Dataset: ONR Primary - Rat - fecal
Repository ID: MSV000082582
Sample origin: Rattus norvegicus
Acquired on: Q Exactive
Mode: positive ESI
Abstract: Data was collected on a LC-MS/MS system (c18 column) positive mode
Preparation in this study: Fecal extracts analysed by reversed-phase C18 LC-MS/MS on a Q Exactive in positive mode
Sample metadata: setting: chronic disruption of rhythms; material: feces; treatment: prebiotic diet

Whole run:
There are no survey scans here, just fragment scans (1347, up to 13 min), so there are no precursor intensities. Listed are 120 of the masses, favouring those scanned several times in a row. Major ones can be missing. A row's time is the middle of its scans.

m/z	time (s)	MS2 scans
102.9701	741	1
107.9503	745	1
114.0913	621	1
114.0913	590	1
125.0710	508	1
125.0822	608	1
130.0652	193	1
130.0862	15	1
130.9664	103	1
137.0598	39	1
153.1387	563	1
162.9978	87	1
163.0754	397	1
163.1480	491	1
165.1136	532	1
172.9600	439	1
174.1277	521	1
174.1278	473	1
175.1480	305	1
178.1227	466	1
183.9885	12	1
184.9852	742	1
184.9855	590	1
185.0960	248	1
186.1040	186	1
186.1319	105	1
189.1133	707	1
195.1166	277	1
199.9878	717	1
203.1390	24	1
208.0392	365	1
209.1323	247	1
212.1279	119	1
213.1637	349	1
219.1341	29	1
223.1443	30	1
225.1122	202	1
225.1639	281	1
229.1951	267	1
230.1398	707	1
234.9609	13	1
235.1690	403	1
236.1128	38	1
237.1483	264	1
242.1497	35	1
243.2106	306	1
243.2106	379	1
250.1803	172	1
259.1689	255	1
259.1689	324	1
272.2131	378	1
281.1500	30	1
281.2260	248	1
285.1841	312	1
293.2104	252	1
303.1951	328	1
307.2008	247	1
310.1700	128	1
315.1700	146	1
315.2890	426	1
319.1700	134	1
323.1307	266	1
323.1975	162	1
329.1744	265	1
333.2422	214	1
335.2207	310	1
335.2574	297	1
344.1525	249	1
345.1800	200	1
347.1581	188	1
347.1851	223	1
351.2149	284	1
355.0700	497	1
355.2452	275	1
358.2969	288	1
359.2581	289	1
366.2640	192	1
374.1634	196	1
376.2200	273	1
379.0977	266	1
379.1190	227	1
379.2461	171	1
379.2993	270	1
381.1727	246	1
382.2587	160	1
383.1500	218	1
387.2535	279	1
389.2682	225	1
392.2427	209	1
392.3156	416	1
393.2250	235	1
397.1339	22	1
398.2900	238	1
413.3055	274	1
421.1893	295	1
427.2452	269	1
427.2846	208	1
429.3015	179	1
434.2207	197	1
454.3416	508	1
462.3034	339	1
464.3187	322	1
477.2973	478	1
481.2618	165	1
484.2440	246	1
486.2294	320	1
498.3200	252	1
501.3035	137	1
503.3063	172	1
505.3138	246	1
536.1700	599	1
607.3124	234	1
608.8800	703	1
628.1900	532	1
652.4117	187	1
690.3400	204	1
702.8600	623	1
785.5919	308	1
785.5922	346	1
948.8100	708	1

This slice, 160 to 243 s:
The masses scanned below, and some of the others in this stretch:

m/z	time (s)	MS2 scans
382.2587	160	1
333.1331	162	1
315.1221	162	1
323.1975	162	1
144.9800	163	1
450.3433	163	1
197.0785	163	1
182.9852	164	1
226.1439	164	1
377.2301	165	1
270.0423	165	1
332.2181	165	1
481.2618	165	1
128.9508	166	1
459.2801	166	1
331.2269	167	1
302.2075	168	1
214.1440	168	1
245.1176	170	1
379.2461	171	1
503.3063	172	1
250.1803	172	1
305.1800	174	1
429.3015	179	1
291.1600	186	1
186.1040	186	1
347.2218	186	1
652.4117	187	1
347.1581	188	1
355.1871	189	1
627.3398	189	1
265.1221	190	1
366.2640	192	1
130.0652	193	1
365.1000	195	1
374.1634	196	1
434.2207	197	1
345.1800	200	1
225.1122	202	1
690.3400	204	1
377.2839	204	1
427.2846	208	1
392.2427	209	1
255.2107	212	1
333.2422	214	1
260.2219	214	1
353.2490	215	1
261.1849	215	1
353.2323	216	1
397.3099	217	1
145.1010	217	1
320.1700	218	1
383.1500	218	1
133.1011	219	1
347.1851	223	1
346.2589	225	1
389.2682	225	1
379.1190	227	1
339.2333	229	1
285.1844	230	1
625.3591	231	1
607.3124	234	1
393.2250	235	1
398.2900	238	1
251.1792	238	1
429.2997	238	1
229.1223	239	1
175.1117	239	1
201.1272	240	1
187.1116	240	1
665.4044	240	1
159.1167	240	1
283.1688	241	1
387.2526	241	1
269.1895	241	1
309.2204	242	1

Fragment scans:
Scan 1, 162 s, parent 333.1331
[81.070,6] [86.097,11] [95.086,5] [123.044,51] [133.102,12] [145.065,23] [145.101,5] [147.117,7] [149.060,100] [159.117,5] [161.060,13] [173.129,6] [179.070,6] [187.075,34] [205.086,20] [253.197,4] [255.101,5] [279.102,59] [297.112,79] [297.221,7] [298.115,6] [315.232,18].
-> Precursor loses 2 H2O to 297.112, 3 H2O to 279.102, C6H10O4 to 187.075. Small ions: 173.129 C8H17N2O2+, 147.117 C11H15+, 145.101 C11H13+, 133.102 C10H13+, 123.044 C7H7O2+, 86.097 C5H12N+, 81.070 C6H9+.

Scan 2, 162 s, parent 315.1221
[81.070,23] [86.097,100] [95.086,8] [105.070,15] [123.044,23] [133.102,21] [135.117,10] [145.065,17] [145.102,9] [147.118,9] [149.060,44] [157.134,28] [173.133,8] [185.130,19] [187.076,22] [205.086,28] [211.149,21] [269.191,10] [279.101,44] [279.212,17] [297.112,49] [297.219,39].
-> Precursor loses H2O to 297.112, 2 H2O to 279.101. Small ions: 173.133 C13H17+, 157.134 C8H17N2O+, 145.102 C11H13+, 135.117 C10H15+, 133.102 C10H13+, 123.044 C7H7O2+, 105.070 C8H9+, 95.086 C7H11+, 86.097 C5H12N+, 81.070 C6H9+.

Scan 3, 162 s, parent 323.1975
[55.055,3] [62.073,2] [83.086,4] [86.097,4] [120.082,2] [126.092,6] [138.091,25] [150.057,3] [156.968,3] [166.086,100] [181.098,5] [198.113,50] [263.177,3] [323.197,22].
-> Small ions: 138.091 C8H12NO+, 126.092 C7H12NO+. Formula candidates: C17H27N2O4+, score 0.25.

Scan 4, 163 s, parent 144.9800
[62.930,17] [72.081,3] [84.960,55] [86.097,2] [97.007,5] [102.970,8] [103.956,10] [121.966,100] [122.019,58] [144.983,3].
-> Likely inorganic or metal-containing ion. (p = 0.80)

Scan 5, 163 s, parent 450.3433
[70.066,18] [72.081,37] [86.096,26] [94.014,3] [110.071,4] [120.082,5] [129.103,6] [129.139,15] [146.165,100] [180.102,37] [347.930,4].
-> Small ions: 146.165 C7H20N3+, 129.103 C6H13N2O+, 86.096 C5H12N+, 72.081 C4H10N+, 70.066 C4H8N+. Formula candidates: C24H44N5O3+, score 0.36.

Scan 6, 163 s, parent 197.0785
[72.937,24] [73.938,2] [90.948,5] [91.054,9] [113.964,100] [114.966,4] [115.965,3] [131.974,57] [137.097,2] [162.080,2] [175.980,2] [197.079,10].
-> Likely inorganic or metal-containing ion. (p = 0.80)

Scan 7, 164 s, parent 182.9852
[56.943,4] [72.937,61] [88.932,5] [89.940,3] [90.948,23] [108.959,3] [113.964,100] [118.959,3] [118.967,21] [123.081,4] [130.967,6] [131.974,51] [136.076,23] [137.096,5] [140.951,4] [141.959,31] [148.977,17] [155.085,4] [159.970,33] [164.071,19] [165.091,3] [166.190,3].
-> Likely inorganic or metal-containing ion. (p = 0.80)

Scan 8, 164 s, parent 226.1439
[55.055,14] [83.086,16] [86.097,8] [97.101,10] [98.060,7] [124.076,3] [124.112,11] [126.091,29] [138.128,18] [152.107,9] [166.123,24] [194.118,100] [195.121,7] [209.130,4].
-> C12H20NO3+; most likely C12H19NO3 as [M+H]+. No structure assigned. (p = 0.88).
Annotated peaks: 55.055 C4H7+ loss of C8H13NO3; 83.086 C6H11+ loss of C6H9NO3; 86.097 C5H12N+ loss of C7H8O3; 97.101 C7H13+ loss of C5H7NO3; 98.060 C5H8NO+ loss of C7H12O2; 124.112 C8H14N+ loss of C4H6O3; 126.091 C7H12NO+ loss of C5H8O2; 138.128 C9H16N+ loss of C3H4O3; 152.107 C9H14NO+ loss of C3H6O2; 166.123 C10H16NO+ loss of C2H4O2; 194.118 C11H16NO2+ loss of CH4O

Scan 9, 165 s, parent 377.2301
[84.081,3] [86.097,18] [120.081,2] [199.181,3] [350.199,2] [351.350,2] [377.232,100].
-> Small ions: 120.081 C8H10N+, 86.097 C5H12N+, 84.081 C5H10N+.

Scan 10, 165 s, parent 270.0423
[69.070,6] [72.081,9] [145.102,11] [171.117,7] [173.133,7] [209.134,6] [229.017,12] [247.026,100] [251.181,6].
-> Small ions: 69.070 C5H9+.

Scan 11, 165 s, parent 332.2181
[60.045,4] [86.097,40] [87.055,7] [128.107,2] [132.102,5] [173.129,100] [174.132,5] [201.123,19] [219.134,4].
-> C15H30N3O5+; most likely C15H29N3O5 as [M+H]+. No structure assigned. (p = 0.99). Likely class: Carboxylic acids and derivatives.
Structure candidates for C15H29N3O5 [M+H]+, most likely first: Ser-Ile-Ile, CCC(C)C(NC(=O)C(NC(=O)C(N)CO)C(C)CC)C(=O)O, p=0.16; Ser-Ile-Leu, CCC(C)C(NC(=O)C(N)CO)C(=O)NC(CC(C)C)C(=O)O, p=0.10; Ser-Leu-Leu, CC(C)CC(NC(=O)C(CC(C)C)NC(=O)C(N)CO)C(=O)O, p=0.04; Ser-Leu-Ile, CCC(C)C(NC(=O)C(CC(C)C)NC(=O)C(N)CO)C(=O)O, p=0.04; other, p=0.66
Annotated peaks: 60.045 C2H6NO+; 86.097 C5H12N+; 87.055 C3H7N2O+; 132.102 C6H14NO2+; 173.129 C8H17N2O2+ loss of C7H13NO3; 201.123 C9H17N2O3+ loss of C6H13NO2

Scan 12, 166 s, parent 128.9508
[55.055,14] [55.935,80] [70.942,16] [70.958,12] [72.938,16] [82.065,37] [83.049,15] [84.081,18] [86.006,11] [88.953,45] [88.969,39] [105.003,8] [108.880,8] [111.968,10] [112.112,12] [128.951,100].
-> Likely inorganic or metal-containing ion. (p = 0.80)

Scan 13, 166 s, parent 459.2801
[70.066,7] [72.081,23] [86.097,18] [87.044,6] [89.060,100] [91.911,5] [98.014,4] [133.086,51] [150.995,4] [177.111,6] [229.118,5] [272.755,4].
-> Small ions: 133.086 C6H13O3+, 89.060 C4H9O2+, 87.044 C4H7O2+, 86.097 C5H12N+, 72.081 C4H10N+, 70.066 C4H8N+.

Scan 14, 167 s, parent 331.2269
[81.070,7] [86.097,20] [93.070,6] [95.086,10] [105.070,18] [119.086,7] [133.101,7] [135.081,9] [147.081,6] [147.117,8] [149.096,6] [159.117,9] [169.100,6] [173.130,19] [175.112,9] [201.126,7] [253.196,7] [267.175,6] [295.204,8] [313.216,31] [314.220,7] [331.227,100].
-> Precursor loses H2O to 313.216. Small ions: 159.117 C12H15+, 147.117 C11H15+, 135.081 C9H11O+, 133.101 C10H13+, 119.086 C9H11+, 105.070 C8H9+, 95.086 C7H11+, 93.070 C7H9+, 86.097 C5H12N+, 81.070 C6H9+.

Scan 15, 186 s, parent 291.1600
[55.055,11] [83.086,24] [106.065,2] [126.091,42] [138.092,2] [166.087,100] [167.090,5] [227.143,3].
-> Ion formula probably C17H23O4+. A better scan would help confirm this. Much of the strong signal is not assigned to this ion.

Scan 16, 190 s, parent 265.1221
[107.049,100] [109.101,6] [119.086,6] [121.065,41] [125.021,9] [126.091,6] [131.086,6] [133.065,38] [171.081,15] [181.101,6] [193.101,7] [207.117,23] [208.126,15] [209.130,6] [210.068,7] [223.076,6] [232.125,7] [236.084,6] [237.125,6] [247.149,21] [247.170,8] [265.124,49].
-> Ion formula probably C18H17O2+. A better scan would help confirm this. (p = 0.78).
Annotated peaks: 107.049 C7H7O+ loss of C11H10O; 119.086 C9H11+ loss of C9H6O2; 121.065 C8H9O+ loss of C10H8O; 131.086 C10H11+ loss of C8H6O2; 133.065 C9H9O+ loss of C9H8O; 171.081 C12H11O+ loss of C6H6O; 181.101 C14H13+ loss of C4H4O2; 193.101 C15H13+ loss of C3H4O2; 207.117 C16H15+ loss of C2H2O2; 208.126 C16H16+•; 223.076 C15H11O2+ loss of C3H6; 265.124 precursor

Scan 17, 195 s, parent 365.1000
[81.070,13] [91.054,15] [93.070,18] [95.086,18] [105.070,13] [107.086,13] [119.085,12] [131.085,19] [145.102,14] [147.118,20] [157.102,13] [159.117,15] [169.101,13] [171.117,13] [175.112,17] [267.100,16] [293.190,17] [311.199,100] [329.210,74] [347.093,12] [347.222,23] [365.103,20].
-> Small ions: 171.117 C13H15+, 169.101 C13H13+, 159.117 C12H15+, 157.102 C12H13+, 147.118 C11H15+, 145.102 C11H13+, 131.085 C10H11+, 119.085 C9H11+, 107.086 C8H11+, 105.070 C8H9+, 95.086 C7H11+, 93.070 C7H9+, 91.054 C7H7+, 81.070 C6H9+.

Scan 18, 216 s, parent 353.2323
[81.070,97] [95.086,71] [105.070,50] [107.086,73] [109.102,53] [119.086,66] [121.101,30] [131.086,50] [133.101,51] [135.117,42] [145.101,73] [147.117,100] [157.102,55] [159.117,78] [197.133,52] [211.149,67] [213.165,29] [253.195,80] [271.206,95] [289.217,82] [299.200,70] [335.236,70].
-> Level 3: related to the [M+H-H2O]+ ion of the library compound, CC1CCC2(CO)C(C(=O)O)=CCCC2C1(C)CCC(CO)CCO, with +O (+15.9949 Da). 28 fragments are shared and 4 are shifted. That gives C20H33O5+. Treat the relationship as a lead only.
Annotated peaks: 81.070 C6H9+; 95.086 C7H11+; 105.070 C8H9+; 107.086 C8H11+; 109.102 C8H13+; 119.086 C9H11+; 121.101 C9H13+; 131.086 C10H11+; 133.101 C10H13+; 135.117 C10H15+; 145.101 C11H13+; 147.117 C11H15+; 157.102 C12H13+; 159.117 C12H15+ loss of C8H18O5; 271.206 C19H27O+; 289.217 C19H29O2+ loss of CH2O2 + H2O; 299.200 C20H27O2+ loss of 3 H2O

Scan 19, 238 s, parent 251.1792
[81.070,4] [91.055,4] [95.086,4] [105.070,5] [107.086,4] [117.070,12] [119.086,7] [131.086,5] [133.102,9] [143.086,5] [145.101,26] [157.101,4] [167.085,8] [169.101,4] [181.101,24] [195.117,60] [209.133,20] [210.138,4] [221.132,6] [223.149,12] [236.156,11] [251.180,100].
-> Ion formula C19H23+; adduct and structure open. (p = 0.99).
Annotated peaks: 81.070 C6H9+ loss of C13H14; 91.055 C7H7+ loss of C12H16; 95.086 C7H11+ loss of C12H12; 105.070 C8H9+ loss of C11H14; 107.086 C8H11+ loss of C11H12; 117.070 C9H9+ loss of C10H14; 119.086 C9H11+ loss of C10H12; 131.086 C10H11+ loss of C9H12; 133.102 C10H13+ loss of C9H10; 143.086 C11H11+ loss of C8H12; 145.101 C11H13+ loss of C8H10; 157.101 C12H13+ loss of C7H10; 167.085 C13H11+ loss of C6H12; 169.101 C13H13+ loss of C6H10; 181.101 C14H13+ loss of C5H10; 195.117 C15H15+ loss of C4H8; 209.133 C16H17+ loss of C3H6; 221.132 C17H17+ loss of C2H6; 223.149 C17H19+ loss of C2H4; 236.156 C18H20+•; 251.180 precursor

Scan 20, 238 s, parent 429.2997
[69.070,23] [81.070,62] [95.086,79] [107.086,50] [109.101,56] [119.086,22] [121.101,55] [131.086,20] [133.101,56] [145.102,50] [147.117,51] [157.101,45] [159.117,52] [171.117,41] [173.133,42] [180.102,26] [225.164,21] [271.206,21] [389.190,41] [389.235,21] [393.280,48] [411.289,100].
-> Ion formula C27H41O4+; adduct and structure open. (p = 1.00).
Annotated peaks: 69.070 C5H9+; 81.070 C6H9+; 95.086 C7H11+; 107.086 C8H11+; 109.101 C8H13+; 119.086 C9H11+; 121.101 C9H13+; 131.086 C10H11+; 133.101 C10H13+; 145.102 C11H13+; 147.117 C11H15+; 157.101 C12H13+; 159.117 C12H15+; 171.117 C13H15+; 173.133 C13H17+; 225.164 C17H21+; 271.206 C19H27O+ loss of C8H14O3; 393.280 C27H37O2+ loss of 2 H2O; 411.289 C27H39O3+ loss of H2O

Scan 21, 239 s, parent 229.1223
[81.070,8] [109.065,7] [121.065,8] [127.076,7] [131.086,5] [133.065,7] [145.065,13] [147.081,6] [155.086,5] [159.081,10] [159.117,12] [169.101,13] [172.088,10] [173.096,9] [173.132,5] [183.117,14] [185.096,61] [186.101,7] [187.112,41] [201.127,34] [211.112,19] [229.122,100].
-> Ion formula C15H17O2+; adduct and structure open. (p = 1.00).
Annotated peaks: 81.070 C6H9+ loss of C9H8O2; 109.065 C7H9O+ loss of C8H8O; 121.065 C8H9O+ loss of C7H8O; 127.076 C7H11O2+ loss of C8H6; 131.086 C10H11+ loss of C5H6O2; 133.065 C9H9O+ loss of C6H8O; 145.065 C10H9O+ loss of C5H8O; 147.081 C10H11O+ loss of C5H6O; 155.086 C12H11+ loss of C3H6O2; 159.081 C11H11O+ loss of C4H6O; 159.117 C12H15+ loss of C3H2O2; 169.101 C13H13+ loss of C2H4O2; 172.088 C12H12O+•; 173.096 C12H13O+ loss of C3H4O; 173.132 C13H17+ loss of C2O2; 183.117 C14H15+ loss of CH2O2; 185.096 C13H13O+ loss of C2H4O; 187.112 C13H15O+ loss of C2H2O; 201.127 C14H17O+ loss of CO; 211.112 C15H15O+ loss of H2O; 229.122 precursor

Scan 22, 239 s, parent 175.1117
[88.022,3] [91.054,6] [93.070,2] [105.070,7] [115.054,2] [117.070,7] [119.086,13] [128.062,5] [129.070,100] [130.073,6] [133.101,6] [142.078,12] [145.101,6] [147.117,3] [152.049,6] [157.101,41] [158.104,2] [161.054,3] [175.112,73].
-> Ion formula C12H15O+; adduct and structure open. (p = 1.00).
Annotated peaks: 91.054 C7H7+ loss of C5H8O; 105.070 C8H9+ loss of C4H6O; 117.070 C9H9+ loss of C3H6O; 119.086 C9H11+ loss of C3H4O; 129.070 C10H9+ loss of C2H6O; 133.101 C10H13+ loss of C2H2O; 142.078 C11H10+•; 145.101 C11H13+ loss of CH2O; 157.101 C12H13+ loss of H2O; 175.112 precursor

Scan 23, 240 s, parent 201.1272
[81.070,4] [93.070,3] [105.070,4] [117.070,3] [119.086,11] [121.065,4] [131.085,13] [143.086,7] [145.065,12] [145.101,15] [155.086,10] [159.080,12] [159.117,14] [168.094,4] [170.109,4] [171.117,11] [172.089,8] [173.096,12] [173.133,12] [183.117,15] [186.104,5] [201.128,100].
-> Ion formula C14H17O+; adduct and structure open. (p = 1.00).
Annotated peaks: 81.070 C6H9+ loss of C8H8O; 93.070 C7H9+ loss of C7H8O; 105.070 C8H9+ loss of C6H8O; 117.070 C9H9+ loss of C5H8O; 119.086 C9H11+ loss of C5H6O; 121.065 C8H9O+ loss of C6H8; 131.085 C10H11+ loss of C4H6O; 143.086 C11H11+ loss of C3H6O; 145.065 C10H9O+ loss of C4H8; 145.101 C11H13+ loss of C3H4O; 155.086 C12H11+ loss of C2H6O; 159.080 C11H11O+ loss of C3H6; 159.117 C12H15+ loss of C2H2O; 168.094 C13H12+•; 170.109 C13H14+•; 171.117 C13H15+ loss of CH2O; 172.089 C12H12O+•; 173.096 C12H13O+ loss of C2H4; 173.133 C13H17+ loss of CO; 183.117 C14H15+ loss of H2O; 186.104 C13H14O+•; 201.128 precursor

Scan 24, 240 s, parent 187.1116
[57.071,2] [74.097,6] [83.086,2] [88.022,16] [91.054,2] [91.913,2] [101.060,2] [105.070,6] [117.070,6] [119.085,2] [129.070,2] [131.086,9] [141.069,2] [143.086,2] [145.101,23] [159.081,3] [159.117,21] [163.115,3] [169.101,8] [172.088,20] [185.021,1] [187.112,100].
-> Ion formula probably C13H15O+. (p = 0.78).
Annotated peaks: 57.071 C4H9+ loss of C9H6O; 83.086 C6H11+ loss of C7H4O; 91.054 C7H7+ loss of C6H8O; 105.070 C8H9+ loss of C5H6O; 117.070 C9H9+ loss of C4H6O; 119.085 C9H11+ loss of C4H4O; 129.070 C10H9+ loss of C3H6O; 131.086 C10H11+ loss of C3H4O; 141.069 C11H9+ loss of C2H6O; 143.086 C11H11+ loss of C2H4O; 145.101 C11H13+ loss of C2H2O; 159.081 C11H11O+ loss of C2H4; 159.117 C12H15+ loss of CO; 169.101 C13H13+ loss of H2O; 172.088 C12H12O+•; 187.112 precursor

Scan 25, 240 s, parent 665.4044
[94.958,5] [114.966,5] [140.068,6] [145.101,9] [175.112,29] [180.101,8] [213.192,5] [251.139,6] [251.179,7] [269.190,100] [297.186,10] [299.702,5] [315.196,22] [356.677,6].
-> Ion formula C40H57O8+; adduct and structure open. (p = 0.94).
Annotated peaks: 145.101 C11H13+; 175.112 C12H15O+; 251.179 C19H23+; 269.190 C19H25O+; 297.186 C20H25O2+; 315.196 C20H27O3+

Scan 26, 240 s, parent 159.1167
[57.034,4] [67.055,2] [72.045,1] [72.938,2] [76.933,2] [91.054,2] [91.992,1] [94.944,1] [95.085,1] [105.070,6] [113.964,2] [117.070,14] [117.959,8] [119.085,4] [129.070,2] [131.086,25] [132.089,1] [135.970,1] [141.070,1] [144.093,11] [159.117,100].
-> Ion formula C12H15+; adduct and structure open. (p = 1.00).
Annotated peaks: 67.055 C5H7+ loss of C7H8; 91.054 C7H7+ loss of C5H8; 105.070 C8H9+ loss of C4H6; 117.070 C9H9+ loss of C3H6; 119.085 C9H11+ loss of C3H4; 129.070 C10H9+ loss of C2H6; 131.086 C10H11+ loss of C2H4; 144.093 C11H12+•; 159.117 precursor

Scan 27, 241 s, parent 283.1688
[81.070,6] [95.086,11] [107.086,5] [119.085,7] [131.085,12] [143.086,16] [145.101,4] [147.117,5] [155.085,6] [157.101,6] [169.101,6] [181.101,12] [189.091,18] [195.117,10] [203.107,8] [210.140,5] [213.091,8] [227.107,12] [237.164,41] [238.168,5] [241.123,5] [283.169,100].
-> Ion formula C19H23O2+; adduct and structure open. (p = 0.90).
Annotated peaks: 81.070 C6H9+; 95.086 C7H11+ loss of C12H12O2; 107.086 C8H11+ loss of C11H12O2; 119.085 C9H11+ loss of C10H12O2; 131.085 C10H11+ loss of C9H12O2; 143.086 C11H11+ loss of C8H12O2; 145.101 C11H13+ loss of C8H10O2; 147.117 C11H15+ loss of C8H8O2; 155.085 C12H11+ loss of C7H12O2; 157.101 C12H13+ loss of C7H10O2; 169.101 C13H13+ loss of C6H10O2; 181.101 C14H13+ loss of C5H10O2; 189.091 C12H13O2+ loss of C7H10; 195.117 C15H15+ loss of C4H8O2; 203.107 C13H15O2+ loss of C6H8; 210.140 C16H18+•; 213.091 C14H13O2+ loss of C5H10; 227.107 C15H15O2+ loss of C4H8; 237.164 C18H21+ loss of CH2O2; 241.123 C16H17O2+ loss of C3H6; 283.169 precursor

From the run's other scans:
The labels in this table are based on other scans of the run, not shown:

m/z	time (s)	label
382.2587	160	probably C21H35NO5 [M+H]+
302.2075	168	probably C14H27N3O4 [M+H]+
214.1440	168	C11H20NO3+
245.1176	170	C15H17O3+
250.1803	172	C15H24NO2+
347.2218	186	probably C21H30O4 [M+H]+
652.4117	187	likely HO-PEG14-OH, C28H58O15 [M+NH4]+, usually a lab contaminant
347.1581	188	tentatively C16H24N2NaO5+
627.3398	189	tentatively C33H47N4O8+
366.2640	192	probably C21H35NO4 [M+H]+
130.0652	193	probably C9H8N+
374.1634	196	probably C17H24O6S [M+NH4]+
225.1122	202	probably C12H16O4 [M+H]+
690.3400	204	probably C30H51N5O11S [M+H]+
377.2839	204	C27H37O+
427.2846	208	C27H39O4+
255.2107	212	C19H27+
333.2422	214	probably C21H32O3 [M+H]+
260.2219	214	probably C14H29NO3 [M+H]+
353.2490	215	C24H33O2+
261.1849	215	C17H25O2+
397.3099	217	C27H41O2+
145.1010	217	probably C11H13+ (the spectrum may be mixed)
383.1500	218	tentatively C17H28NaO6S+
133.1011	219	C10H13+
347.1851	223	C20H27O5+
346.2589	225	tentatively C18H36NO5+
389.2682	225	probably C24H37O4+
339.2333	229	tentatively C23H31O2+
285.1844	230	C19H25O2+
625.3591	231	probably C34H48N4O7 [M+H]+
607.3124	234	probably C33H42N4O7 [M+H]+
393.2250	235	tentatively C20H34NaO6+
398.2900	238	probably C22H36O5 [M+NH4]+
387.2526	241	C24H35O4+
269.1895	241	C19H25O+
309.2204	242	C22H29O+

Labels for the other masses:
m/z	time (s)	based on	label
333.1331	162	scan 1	unassigned
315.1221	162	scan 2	unassigned
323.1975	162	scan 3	unassigned
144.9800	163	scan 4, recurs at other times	probably an inorganic or metal-containing ion (perhaps background, or a peak's tail)
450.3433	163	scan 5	unassigned
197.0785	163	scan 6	probably an inorganic or metal-containing ion
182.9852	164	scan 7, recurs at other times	probably an inorganic or metal-containing ion (perhaps background, or a peak's tail)
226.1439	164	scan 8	probably C12H19NO3 [M+H]+
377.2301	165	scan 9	unassigned
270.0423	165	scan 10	unassigned
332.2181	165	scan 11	probably C15H29N3O5 [M+H]+
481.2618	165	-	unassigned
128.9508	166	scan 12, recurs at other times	probably an inorganic or metal-containing ion (perhaps background, or a peak's tail)
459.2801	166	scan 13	unassigned
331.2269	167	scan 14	unassigned
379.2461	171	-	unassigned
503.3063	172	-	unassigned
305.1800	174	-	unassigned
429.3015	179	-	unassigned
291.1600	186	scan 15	tentatively C17H23O4+ (the spectrum may be mixed)
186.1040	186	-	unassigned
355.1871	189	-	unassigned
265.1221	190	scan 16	tentatively C18H17O2+
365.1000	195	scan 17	unassigned
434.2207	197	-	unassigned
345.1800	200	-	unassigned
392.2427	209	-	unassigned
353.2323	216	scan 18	C20H33O5+
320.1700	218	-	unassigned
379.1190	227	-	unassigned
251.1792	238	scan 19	C19H23+
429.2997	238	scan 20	C27H41O4+
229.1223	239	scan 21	C15H17O2+
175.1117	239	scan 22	C12H15O+
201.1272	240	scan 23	C14H17O+
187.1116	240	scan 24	tentatively C13H15O+
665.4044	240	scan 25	C40H57O8+
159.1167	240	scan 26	C12H15+
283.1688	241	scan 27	C19H23O2+